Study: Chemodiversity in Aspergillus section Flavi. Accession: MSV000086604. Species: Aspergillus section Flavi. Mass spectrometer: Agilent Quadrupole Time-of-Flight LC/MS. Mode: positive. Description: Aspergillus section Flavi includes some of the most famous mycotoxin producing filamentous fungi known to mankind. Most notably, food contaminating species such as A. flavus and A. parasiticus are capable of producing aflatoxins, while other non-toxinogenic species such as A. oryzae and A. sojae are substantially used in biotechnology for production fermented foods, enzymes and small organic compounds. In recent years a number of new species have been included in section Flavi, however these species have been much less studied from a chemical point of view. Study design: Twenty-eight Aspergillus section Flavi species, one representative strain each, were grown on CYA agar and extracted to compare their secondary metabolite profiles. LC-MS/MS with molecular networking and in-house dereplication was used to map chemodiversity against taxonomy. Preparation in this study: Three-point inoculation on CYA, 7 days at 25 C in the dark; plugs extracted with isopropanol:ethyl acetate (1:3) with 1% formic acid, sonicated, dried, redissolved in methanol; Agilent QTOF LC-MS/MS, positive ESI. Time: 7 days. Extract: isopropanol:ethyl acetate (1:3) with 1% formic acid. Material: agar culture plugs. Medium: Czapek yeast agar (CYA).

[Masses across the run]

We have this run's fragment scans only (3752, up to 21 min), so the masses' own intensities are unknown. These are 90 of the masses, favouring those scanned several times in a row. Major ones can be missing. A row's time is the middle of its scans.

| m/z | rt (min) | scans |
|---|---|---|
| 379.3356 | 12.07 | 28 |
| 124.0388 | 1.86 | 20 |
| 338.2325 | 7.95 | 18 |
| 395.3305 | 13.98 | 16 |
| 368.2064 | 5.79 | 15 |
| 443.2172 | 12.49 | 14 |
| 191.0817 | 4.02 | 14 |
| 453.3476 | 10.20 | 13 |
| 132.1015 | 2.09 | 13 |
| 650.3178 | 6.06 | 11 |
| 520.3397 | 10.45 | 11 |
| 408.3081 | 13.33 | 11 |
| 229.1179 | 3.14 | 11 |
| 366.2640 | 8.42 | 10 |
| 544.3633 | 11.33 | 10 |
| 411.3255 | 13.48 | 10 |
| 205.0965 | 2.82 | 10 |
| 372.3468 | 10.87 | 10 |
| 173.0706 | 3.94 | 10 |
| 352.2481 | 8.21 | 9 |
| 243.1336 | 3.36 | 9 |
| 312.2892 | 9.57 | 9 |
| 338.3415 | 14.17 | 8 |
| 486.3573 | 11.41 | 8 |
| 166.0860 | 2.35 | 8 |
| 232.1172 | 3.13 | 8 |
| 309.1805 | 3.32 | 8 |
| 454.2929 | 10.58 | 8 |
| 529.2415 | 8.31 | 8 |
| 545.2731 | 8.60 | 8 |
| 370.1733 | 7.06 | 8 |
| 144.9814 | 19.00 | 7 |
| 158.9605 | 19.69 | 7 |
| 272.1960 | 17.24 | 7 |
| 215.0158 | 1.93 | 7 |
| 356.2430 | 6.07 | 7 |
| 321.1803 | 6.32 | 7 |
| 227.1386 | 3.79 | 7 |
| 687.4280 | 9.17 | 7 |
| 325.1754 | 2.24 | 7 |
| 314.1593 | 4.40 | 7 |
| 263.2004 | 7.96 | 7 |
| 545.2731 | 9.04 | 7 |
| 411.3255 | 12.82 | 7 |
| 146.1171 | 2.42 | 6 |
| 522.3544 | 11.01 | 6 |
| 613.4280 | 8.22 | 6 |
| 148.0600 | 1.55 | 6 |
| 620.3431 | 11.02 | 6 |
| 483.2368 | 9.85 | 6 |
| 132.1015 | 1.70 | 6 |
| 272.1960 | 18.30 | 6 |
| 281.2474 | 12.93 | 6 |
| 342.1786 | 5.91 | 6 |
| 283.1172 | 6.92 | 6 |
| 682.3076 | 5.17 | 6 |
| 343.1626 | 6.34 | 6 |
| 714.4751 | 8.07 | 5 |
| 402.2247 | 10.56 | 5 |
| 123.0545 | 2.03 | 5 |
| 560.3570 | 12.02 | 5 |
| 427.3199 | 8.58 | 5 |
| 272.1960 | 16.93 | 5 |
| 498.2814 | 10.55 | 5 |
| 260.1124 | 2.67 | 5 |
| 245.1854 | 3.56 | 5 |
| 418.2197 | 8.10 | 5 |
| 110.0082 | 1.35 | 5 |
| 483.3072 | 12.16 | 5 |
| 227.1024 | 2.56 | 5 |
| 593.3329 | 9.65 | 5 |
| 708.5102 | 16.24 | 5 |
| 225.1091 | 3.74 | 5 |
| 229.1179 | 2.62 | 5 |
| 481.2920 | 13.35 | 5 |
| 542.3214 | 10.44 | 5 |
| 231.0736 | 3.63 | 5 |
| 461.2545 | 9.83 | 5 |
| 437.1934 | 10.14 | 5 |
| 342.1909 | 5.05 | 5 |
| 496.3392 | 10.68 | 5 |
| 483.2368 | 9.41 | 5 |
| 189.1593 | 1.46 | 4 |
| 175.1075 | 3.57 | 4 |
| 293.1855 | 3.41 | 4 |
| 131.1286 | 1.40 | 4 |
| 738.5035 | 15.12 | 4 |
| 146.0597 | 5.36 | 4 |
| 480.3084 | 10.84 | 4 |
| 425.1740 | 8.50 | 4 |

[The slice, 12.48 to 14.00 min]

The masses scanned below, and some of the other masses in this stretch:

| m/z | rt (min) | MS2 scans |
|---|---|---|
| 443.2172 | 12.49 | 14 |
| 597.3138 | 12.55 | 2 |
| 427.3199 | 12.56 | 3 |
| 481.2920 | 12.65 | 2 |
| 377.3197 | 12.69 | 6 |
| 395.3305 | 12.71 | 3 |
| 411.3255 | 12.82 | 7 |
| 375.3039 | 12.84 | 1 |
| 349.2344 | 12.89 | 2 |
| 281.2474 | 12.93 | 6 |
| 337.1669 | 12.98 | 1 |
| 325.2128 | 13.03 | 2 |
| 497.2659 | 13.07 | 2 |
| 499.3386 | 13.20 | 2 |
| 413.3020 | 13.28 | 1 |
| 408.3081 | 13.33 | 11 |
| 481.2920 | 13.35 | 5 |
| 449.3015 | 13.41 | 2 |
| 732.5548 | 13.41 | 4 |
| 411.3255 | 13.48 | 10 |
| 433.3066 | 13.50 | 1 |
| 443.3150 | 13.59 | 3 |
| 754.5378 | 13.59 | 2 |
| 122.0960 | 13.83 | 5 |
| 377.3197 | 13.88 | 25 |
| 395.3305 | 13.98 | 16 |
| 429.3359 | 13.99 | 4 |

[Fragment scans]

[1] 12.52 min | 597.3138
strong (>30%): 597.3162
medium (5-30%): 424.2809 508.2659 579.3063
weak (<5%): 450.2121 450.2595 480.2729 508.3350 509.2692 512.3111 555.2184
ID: Best ion formula, uncertain: C33H45N2O8+. Estimated probability 0.59.
Annotated peaks: 597.3162: C33H45N2O8+ precursor; 579.3063: C33H43N2O7+ loss of H2O; 508.2659: C30H38NO6+ loss of C3H7NO2; 480.2729: C29H38NO5+ loss of C4H7NO3; 450.2595: C25H38O7+•; 450.2121: C23H32NO8+ loss of C10H13N; 424.2809: C24H40O6+•
Candidates for C33H44N2O8 [M+H]+, with the chance of each: 0.43 COC(=O)CNCC1=CC(=O)C2C(C1)C13C=C4N5CC6CC(C)CC5(CCC4(C)C4(COC(=O)C4)C1C(O)(OC3)C2C)O6; 0.57 not listed

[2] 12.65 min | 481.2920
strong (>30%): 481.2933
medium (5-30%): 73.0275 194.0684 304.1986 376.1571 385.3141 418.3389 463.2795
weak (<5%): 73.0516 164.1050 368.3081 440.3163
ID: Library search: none. No confident formula. Losses from the precursor: H2O to 463.2795. Fragments with one fitting formula: 73.0275 C3H5O2+.

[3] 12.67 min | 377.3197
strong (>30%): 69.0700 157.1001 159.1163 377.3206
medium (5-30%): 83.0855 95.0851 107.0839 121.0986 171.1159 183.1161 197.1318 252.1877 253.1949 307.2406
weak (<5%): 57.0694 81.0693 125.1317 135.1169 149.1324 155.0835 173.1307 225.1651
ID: The ion is C28H41+. Estimated probability 0.99.
Annotated peaks: 377.3206: C28H41+ precursor; 307.2406: C23H31+ loss of C5H10; 253.1949: C19H25+ loss of C9H16; 252.1877: C19H24+•; 197.1318: C15H17+ loss of C13H24; 183.1161: C14H15+ loss of C14H26; 171.1159: C13H15+; 159.1163: C12H15+; 157.1001: C12H13+; 149.1324: C11H17+; 135.1169: C10H15+; 125.1317: C9H17+; 95.0851: C7H11+; 83.0855: C6H11+; 81.0693: C6H9+; 69.0700: C5H9+; 57.0694: C4H9+
Candidates for C28H44O2 [M+H-2H2O]+, with the chance of each: 0.06 CC1=C(C=CC2=CCCC3(C)C2CCC3C(C)C=CC(C)C(C)C)CC(O)CC1O; 0.05 CC(C)C(C)C=CC(C)C1CCC2C3=C(CCC21C)C1(C)CCC(O)CC1(O)C=C3 (in silico); 0.89 not listed

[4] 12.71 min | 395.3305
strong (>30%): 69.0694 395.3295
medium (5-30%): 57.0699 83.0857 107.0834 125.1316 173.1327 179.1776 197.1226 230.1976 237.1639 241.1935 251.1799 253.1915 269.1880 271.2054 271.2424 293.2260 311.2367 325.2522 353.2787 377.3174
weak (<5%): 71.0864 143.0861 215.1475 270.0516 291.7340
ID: The ion is C28H43O+. Estimated probability 1.00. Class: Steroids and steroid derivatives.
Annotated peaks: 395.3295: C28H43O+ precursor; 377.3174: C28H41+ loss of H2O; 325.2522: C23H33O+ loss of C5H10; 311.2367: C22H31O+ loss of C6H12; 293.2260: C22H29+ loss of C6H14O; 271.2424: C20H31+ loss of C8H12O; 271.2054: C19H27O+ loss of C9H16; 269.1880: C19H25O+ loss of C9H18; 251.1799: C19H23+ loss of C9H20O; 241.1935: C18H25+ loss of C10H18O; 237.1639: C18H21+ loss of C10H22O; 173.1327: C13H17+; 143.0861: C11H11+; 125.1316: C9H17+; 83.0857: C6H11+; 69.0694: C5H9+; 57.0699: C4H9+

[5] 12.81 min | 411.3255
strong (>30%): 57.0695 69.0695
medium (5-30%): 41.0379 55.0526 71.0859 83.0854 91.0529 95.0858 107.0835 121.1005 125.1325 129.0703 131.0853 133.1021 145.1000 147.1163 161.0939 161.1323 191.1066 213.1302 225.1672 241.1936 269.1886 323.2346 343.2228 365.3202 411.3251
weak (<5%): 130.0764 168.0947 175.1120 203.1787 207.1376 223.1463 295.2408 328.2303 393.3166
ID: The ion is C28H43O2+. Estimated probability 1.00. Class: Steroids and steroid derivatives.
Annotated peaks: 411.3251: C28H43O2+ precursor; 365.3202: C27H41+ loss of CH2O2; 323.2346: C23H31O+ loss of C5H12O; 295.2408: C22H31+ loss of C6H12O2; 269.1886: C19H25O+ loss of C9H18O; 241.1936: C18H25+ loss of C10H18O2; 223.1463: C17H19+ loss of C11H24O2; 207.1376: C13H19O2+; 203.1787: C15H23+; 191.1066: C12H15O2+; 175.1120: C12H15O+; 161.1323: C12H17+; 147.1163: C11H15+; 145.1000: C11H13+; 131.0853: C10H11+; 129.0703: C10H9+; 125.1325: C9H17+; 121.1005: C9H13+; 95.0858: C7H11+; 83.0854: C6H11+; 71.0859: C5H11+; 69.0695: C5H9+; 57.0695: C4H9+; 41.0379: C3H5+

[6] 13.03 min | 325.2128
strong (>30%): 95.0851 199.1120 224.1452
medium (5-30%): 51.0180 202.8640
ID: Best ion formula, uncertain: C20H30NaO2+. Estimated probability 0.71.
Annotated peaks: 199.1120: C14H15O+; 95.0851: C7H11+

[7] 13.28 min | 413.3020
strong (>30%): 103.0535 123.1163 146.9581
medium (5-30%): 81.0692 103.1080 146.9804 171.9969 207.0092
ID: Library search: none. No confident formula. Fragments with one fitting formula: 123.1163 C9H15+, 103.0535 C8H7+, 81.0692 C6H9+.

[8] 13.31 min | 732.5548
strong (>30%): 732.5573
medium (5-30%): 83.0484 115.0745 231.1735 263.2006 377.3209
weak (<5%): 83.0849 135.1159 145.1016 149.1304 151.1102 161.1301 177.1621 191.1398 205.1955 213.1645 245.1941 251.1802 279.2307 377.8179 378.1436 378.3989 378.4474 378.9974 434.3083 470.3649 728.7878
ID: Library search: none. No confident formula. Fragments with one fitting formula: 145.1016 C11H13+, 135.1159 C10H15+, 83.0849 C6H11+.

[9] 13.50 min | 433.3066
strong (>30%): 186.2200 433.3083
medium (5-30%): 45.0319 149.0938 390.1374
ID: The ion is C28H42NaO2+. Another ion of the same compound would help confirm this.

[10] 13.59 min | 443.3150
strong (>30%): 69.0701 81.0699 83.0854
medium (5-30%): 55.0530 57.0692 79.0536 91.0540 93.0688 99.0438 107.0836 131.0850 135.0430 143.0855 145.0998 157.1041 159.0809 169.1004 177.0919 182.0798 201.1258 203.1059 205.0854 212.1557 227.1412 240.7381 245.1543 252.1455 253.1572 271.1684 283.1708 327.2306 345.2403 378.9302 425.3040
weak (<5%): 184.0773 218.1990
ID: The ion is C28H43O4+. Estimated probability 0.95.
Annotated peaks: 425.3040: C28H41O3+ loss of H2O; 345.2403: C22H33O3+ loss of C6H10O; 327.2306: C22H31O2+ loss of C6H12O2; 271.1684: C18H23O2+ loss of C10H20O2; 253.1572: C18H21O+ loss of C10H22O3; 245.1543: C16H21O2+ loss of C12H22O2; 227.1412: C16H19O+; 212.1557: C16H20+•; 205.0854: C12H13O3+; 203.1059: C13H15O2+; 201.1258: C14H17O+; 169.1004: C13H13+; 159.0809: C11H11O+; 145.0998: C11H13+; 143.0855: C11H11+; 135.0430: C8H7O2+; 131.0850: C10H11+; 99.0438: C5H7O2+; 93.0688: C7H9+; 91.0540: C7H7+; 83.0854: C6H11+; 81.0699: C6H9+; 79.0536: C6H7+; 69.0701: C5H9+; 57.0692: C4H9+

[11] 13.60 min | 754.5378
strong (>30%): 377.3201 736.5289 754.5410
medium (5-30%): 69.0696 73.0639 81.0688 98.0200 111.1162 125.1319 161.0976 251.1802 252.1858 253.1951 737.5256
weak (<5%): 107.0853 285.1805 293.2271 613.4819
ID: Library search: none. No confident formula. Losses from the precursor: H2O to 736.5289. Fragments with one fitting formula: 125.1319 C9H17+, 111.1162 C8H15+, 81.0688 C6H9+, 69.0696 C5H9+.

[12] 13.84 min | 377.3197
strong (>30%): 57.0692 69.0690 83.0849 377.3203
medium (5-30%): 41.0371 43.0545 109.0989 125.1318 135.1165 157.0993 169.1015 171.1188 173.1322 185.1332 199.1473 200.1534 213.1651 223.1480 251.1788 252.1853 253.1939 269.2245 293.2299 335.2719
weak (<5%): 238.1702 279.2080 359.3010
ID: C28H41+; most likely C28H44O2 as [M+H-2H2O]+. No structure assigned. Estimated probability 0.79. Class: Steroids and steroid derivatives.
Annotated peaks: 377.3203: C28H41+ precursor; 335.2719: C25H35+ loss of C3H6; 269.2245: C20H29+ loss of C8H12; 253.1939: C19H25+ loss of C9H16; 251.1788: C19H23+ loss of C9H18; 223.1480: C17H19+ loss of C11H22; 199.1473: C15H19+ loss of C13H22; 173.1322: C13H17+; 169.1015: C13H13+; 135.1165: C10H15+; 125.1318: C9H17+; 83.0849: C6H11+; 69.0690: C5H9+; 57.0692: C4H9+; 43.0545: C3H7+
Candidates for C28H44O2 [M+H-2H2O]+, with the chance of each: 0.16 5,6-Epoxyergosterol, CC(C)C(C)C=CC(C)C1CCC2C3=CC4OC45CC(O)CCC5(C)C3CCC21C; 0.04 CC(C)C(C)C=CC(C)C1CCC2C3=CCC4(O)CC(O)CCC4(C)C3=CCC21C (in silico); 0.04 CC(C)C(C)C=CC(C)C1CCC2C3=CC(O)C4=CC(O)CCC4(C)C3CCC21C (in silico); 0.76 not listed

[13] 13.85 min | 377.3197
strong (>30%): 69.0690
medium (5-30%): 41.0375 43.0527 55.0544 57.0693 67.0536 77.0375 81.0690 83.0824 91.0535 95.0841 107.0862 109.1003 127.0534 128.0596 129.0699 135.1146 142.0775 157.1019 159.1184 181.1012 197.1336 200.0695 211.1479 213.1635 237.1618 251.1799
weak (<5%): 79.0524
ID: The ion is C28H41+. This scan alone may not settle the call. Estimated probability 0.96.
Annotated peaks: 251.1799: C19H23+ loss of C9H18; 237.1618: C18H21+ loss of C10H20; 213.1635: C16H21+ loss of C12H20; 211.1479: C16H19+ loss of C12H22; 181.1012: C14H13+ loss of C14H28; 142.0775: C11H10+•; 129.0699: C10H9+; 127.0534: C10H7+; 109.1003: C8H13+; 107.0862: C8H11+; 91.0535: C7H7+; 81.0690: C6H9+; 77.0375: C6H5+; 69.0690: C5H9+; 67.0536: C5H7+; 57.0693: C4H9+; 55.0544: C4H7+
Candidates, with the chance of each: 0.14 5,6-Epoxyergosterol, CC(C)C(C)C=CC(C)C1CCC2C3=CC4OC45CC(O)CCC5(C)C3CCC21C as [M+H-2H2O]+; 0.10 CC(C)C(C)C=CC(C)C1CCC2=C3C=CC4=CC=CCC4(C)C3CCC21C as [M+H]+ (in silico); 0.76 not listed

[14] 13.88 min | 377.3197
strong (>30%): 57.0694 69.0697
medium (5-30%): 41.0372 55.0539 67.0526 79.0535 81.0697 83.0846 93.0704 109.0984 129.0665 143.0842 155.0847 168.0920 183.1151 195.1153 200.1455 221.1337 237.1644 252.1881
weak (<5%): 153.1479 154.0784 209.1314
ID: The ion is C28H41+. This scan alone may not settle the call. Estimated probability 0.96.
Annotated peaks: 237.1644: C18H21+ loss of C10H20; 209.1314: C16H17+ loss of C12H24; 195.1153: C15H15+ loss of C13H26; 155.0847: C12H11+; 143.0842: C11H11+; 93.0704: C7H9+; 83.0846: C6H11+; 81.0697: C6H9+; 79.0535: C6H7+; 69.0697: C5H9+; 57.0694: C4H9+; 55.0539: C4H7+
Candidates, with the chance of each: 0.14 5,6-Epoxyergosterol, CC(C)C(C)C=CC(C)C1CCC2C3=CC4OC45CC(O)CCC5(C)C3CCC21C as [M+H-2H2O]+; 0.10 CC(C)C(C)C=CC(C)C1CCC2=C3C=CC4=CC=CCC4(C)C3CCC21C as [M+H]+ (in silico); 0.76 not listed

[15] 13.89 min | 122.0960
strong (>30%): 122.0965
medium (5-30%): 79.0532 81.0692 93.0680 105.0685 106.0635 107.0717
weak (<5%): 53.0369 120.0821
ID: The ion is C8H12N+. Estimated probability 0.97. Class: Pyridines and derivatives. This scan alone may not settle the call.
Annotated peaks: 122.0965: C8H12N+ precursor; 107.0717: C7H9N+•; 81.0692: C6H9+ loss of C2H3N; 79.0532: C6H7+ loss of C2H5N

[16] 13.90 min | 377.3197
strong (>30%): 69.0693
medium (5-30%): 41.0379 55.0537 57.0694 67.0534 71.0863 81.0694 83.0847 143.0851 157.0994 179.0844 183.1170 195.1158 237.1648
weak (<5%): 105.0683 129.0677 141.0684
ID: The ion is C28H41+. This scan alone may not settle the call. Estimated probability 0.94.
Annotated peaks: 195.1158: C15H15+ loss of C13H26; 183.1170: C14H15+ loss of C14H26; 179.0844: C14H11+ loss of C14H30; 143.0851: C11H11+; 83.0847: C6H11+; 81.0694: C6H9+; 71.0863: C5H11+; 69.0693: C5H9+; 67.0534: C5H7+; 57.0694: C4H9+; 55.0537: C4H7+; 41.0379: C3H5+
Candidates, with the chance of each: 0.13 5,6-Epoxyergosterol, CC(C)C(C)C=CC(C)C1CCC2C3=CC4OC45CC(O)CCC5(C)C3CCC21C as [M+H-2H2O]+; 0.09 CC(C)C(C)C=CC(C)C1CCC2=C3C=CC4=CC=CCC4(C)C3CCC21C as [M+H]+ (in silico); 0.78 not listed

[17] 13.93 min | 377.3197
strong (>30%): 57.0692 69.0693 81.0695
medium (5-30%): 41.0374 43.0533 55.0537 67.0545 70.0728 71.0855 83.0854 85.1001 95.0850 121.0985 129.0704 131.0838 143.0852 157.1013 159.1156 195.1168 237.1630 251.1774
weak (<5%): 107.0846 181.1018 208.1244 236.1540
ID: The ion is C28H41+. This scan alone may not settle the call. Estimated probability 0.92.
Annotated peaks: 251.1774: C19H23+ loss of C9H18; 237.1630: C18H21+ loss of C10H20; 195.1168: C15H15+ loss of C13H26; 159.1156: C12H15+; 157.1013: C12H13+; 143.0852: C11H11+; 129.0704: C10H9+; 107.0846: C8H11+; 95.0850: C7H11+; 85.1001: C6H13+; 83.0854: C6H11+; 81.0695: C6H9+; 71.0855: C5H11+; 69.0693: C5H9+; 67.0545: C5H7+; 57.0692: C4H9+; 55.0537: C4H7+; 43.0533: C3H7+
Candidates, with the chance of each: 0.13 5,6-Epoxyergosterol, CC(C)C(C)C=CC(C)C1CCC2C3=CC4OC45CC(O)CCC5(C)C3CCC21C as [M+H-2H2O]+; 0.09 CC(C)C(C)C=CC(C)C1CCC2=C3C=CC4=CC=CCC4(C)C3CCC21C as [M+H]+ (in silico); 0.78 not listed

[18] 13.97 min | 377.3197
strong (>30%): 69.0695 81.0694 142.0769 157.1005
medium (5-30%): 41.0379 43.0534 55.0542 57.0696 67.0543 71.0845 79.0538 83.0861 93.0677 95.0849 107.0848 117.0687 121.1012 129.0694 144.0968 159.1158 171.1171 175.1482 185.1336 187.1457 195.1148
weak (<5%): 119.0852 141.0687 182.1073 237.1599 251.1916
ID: C28H41+; most likely C28H44O2 as [M+H-2H2O]+. No structure assigned. Estimated probability 0.75. Class: Steroids and steroid derivatives. This scan alone may not settle the call.
Annotated peaks: 175.1482: C13H19+; 171.1171: C13H15+; 159.1158: C12H15+; 157.1005: C12H13+; 142.0769: C11H10+•; 141.0687: C11H9+; 129.0694: C10H9+; 121.1012: C9H13+; 119.0852: C9H11+; 117.0687: C9H9+; 107.0848: C8H11+; 95.0849: C7H11+; 83.0861: C6H11+; 81.0694: C6H9+; 79.0538: C6H7+; 71.0845: C5H11+; 69.0695: C5H9+; 67.0543: C5H7+; 57.0696: C4H9+; 55.0542: C4H7+; 43.0534: C3H7+; 41.0379: C3H5+
Candidates for C28H44O2 [M+H-2H2O]+, with the chance of each: 0.17 5,6-Epoxyergosterol, CC(C)C(C)C=CC(C)C1CCC2C3=CC4OC45CC(O)CCC5(C)C3CCC21C; 0.04 CC(C)C(C)C=CC(C)C1CCC2C3=CCC4(O)CC(O)CCC4(C)C3=CCC21C (in silico); 0.03 CC(C)C(C)C=CC(C)C1CCC2C3=CC(O)C4=CC(O)CCC4(C)C3CCC21C (in silico); 0.76 not listed

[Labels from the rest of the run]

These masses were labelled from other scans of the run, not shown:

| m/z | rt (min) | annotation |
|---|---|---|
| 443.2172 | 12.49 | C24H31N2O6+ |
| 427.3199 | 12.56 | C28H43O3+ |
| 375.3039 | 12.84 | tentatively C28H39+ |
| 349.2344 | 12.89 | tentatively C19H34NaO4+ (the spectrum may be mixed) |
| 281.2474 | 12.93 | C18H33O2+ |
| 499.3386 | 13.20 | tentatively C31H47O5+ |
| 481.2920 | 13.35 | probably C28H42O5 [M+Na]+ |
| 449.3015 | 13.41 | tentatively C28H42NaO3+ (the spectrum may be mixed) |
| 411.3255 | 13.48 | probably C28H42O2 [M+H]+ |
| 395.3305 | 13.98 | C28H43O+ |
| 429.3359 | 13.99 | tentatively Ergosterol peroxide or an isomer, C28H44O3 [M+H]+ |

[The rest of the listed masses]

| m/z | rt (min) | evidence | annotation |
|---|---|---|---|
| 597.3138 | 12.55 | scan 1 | tentatively C33H45N2O8+ |
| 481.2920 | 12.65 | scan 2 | no label |
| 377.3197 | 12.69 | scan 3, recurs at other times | C28H41+ (perhaps background, or a peak's tail) |
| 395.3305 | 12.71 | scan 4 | C28H43O+ |
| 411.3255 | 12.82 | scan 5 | C28H43O2+ |
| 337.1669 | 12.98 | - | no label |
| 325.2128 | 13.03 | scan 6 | tentatively C20H30NaO2+ |
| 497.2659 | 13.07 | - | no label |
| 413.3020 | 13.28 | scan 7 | no label |
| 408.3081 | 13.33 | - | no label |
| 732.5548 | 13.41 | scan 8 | no label |
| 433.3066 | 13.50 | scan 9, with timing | probably [M+Na]+ of the molecule that gives 411.3255 (C28H42O2) |
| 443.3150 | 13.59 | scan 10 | C28H43O4+ |
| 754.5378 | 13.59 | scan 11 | no label |
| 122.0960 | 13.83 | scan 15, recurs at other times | probably C8H12N+ (perhaps background, or a peak's tail) |
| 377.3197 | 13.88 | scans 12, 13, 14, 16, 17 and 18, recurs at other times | probably C28H44O2 [M+H-2H2O]+ (perhaps background, or a peak's tail) |

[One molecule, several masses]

- At 13.48 min, 2 masses probably come from one molecule, C28H42O2: 411.3255 [M+H]+ and 433.3066 [M+Na]+.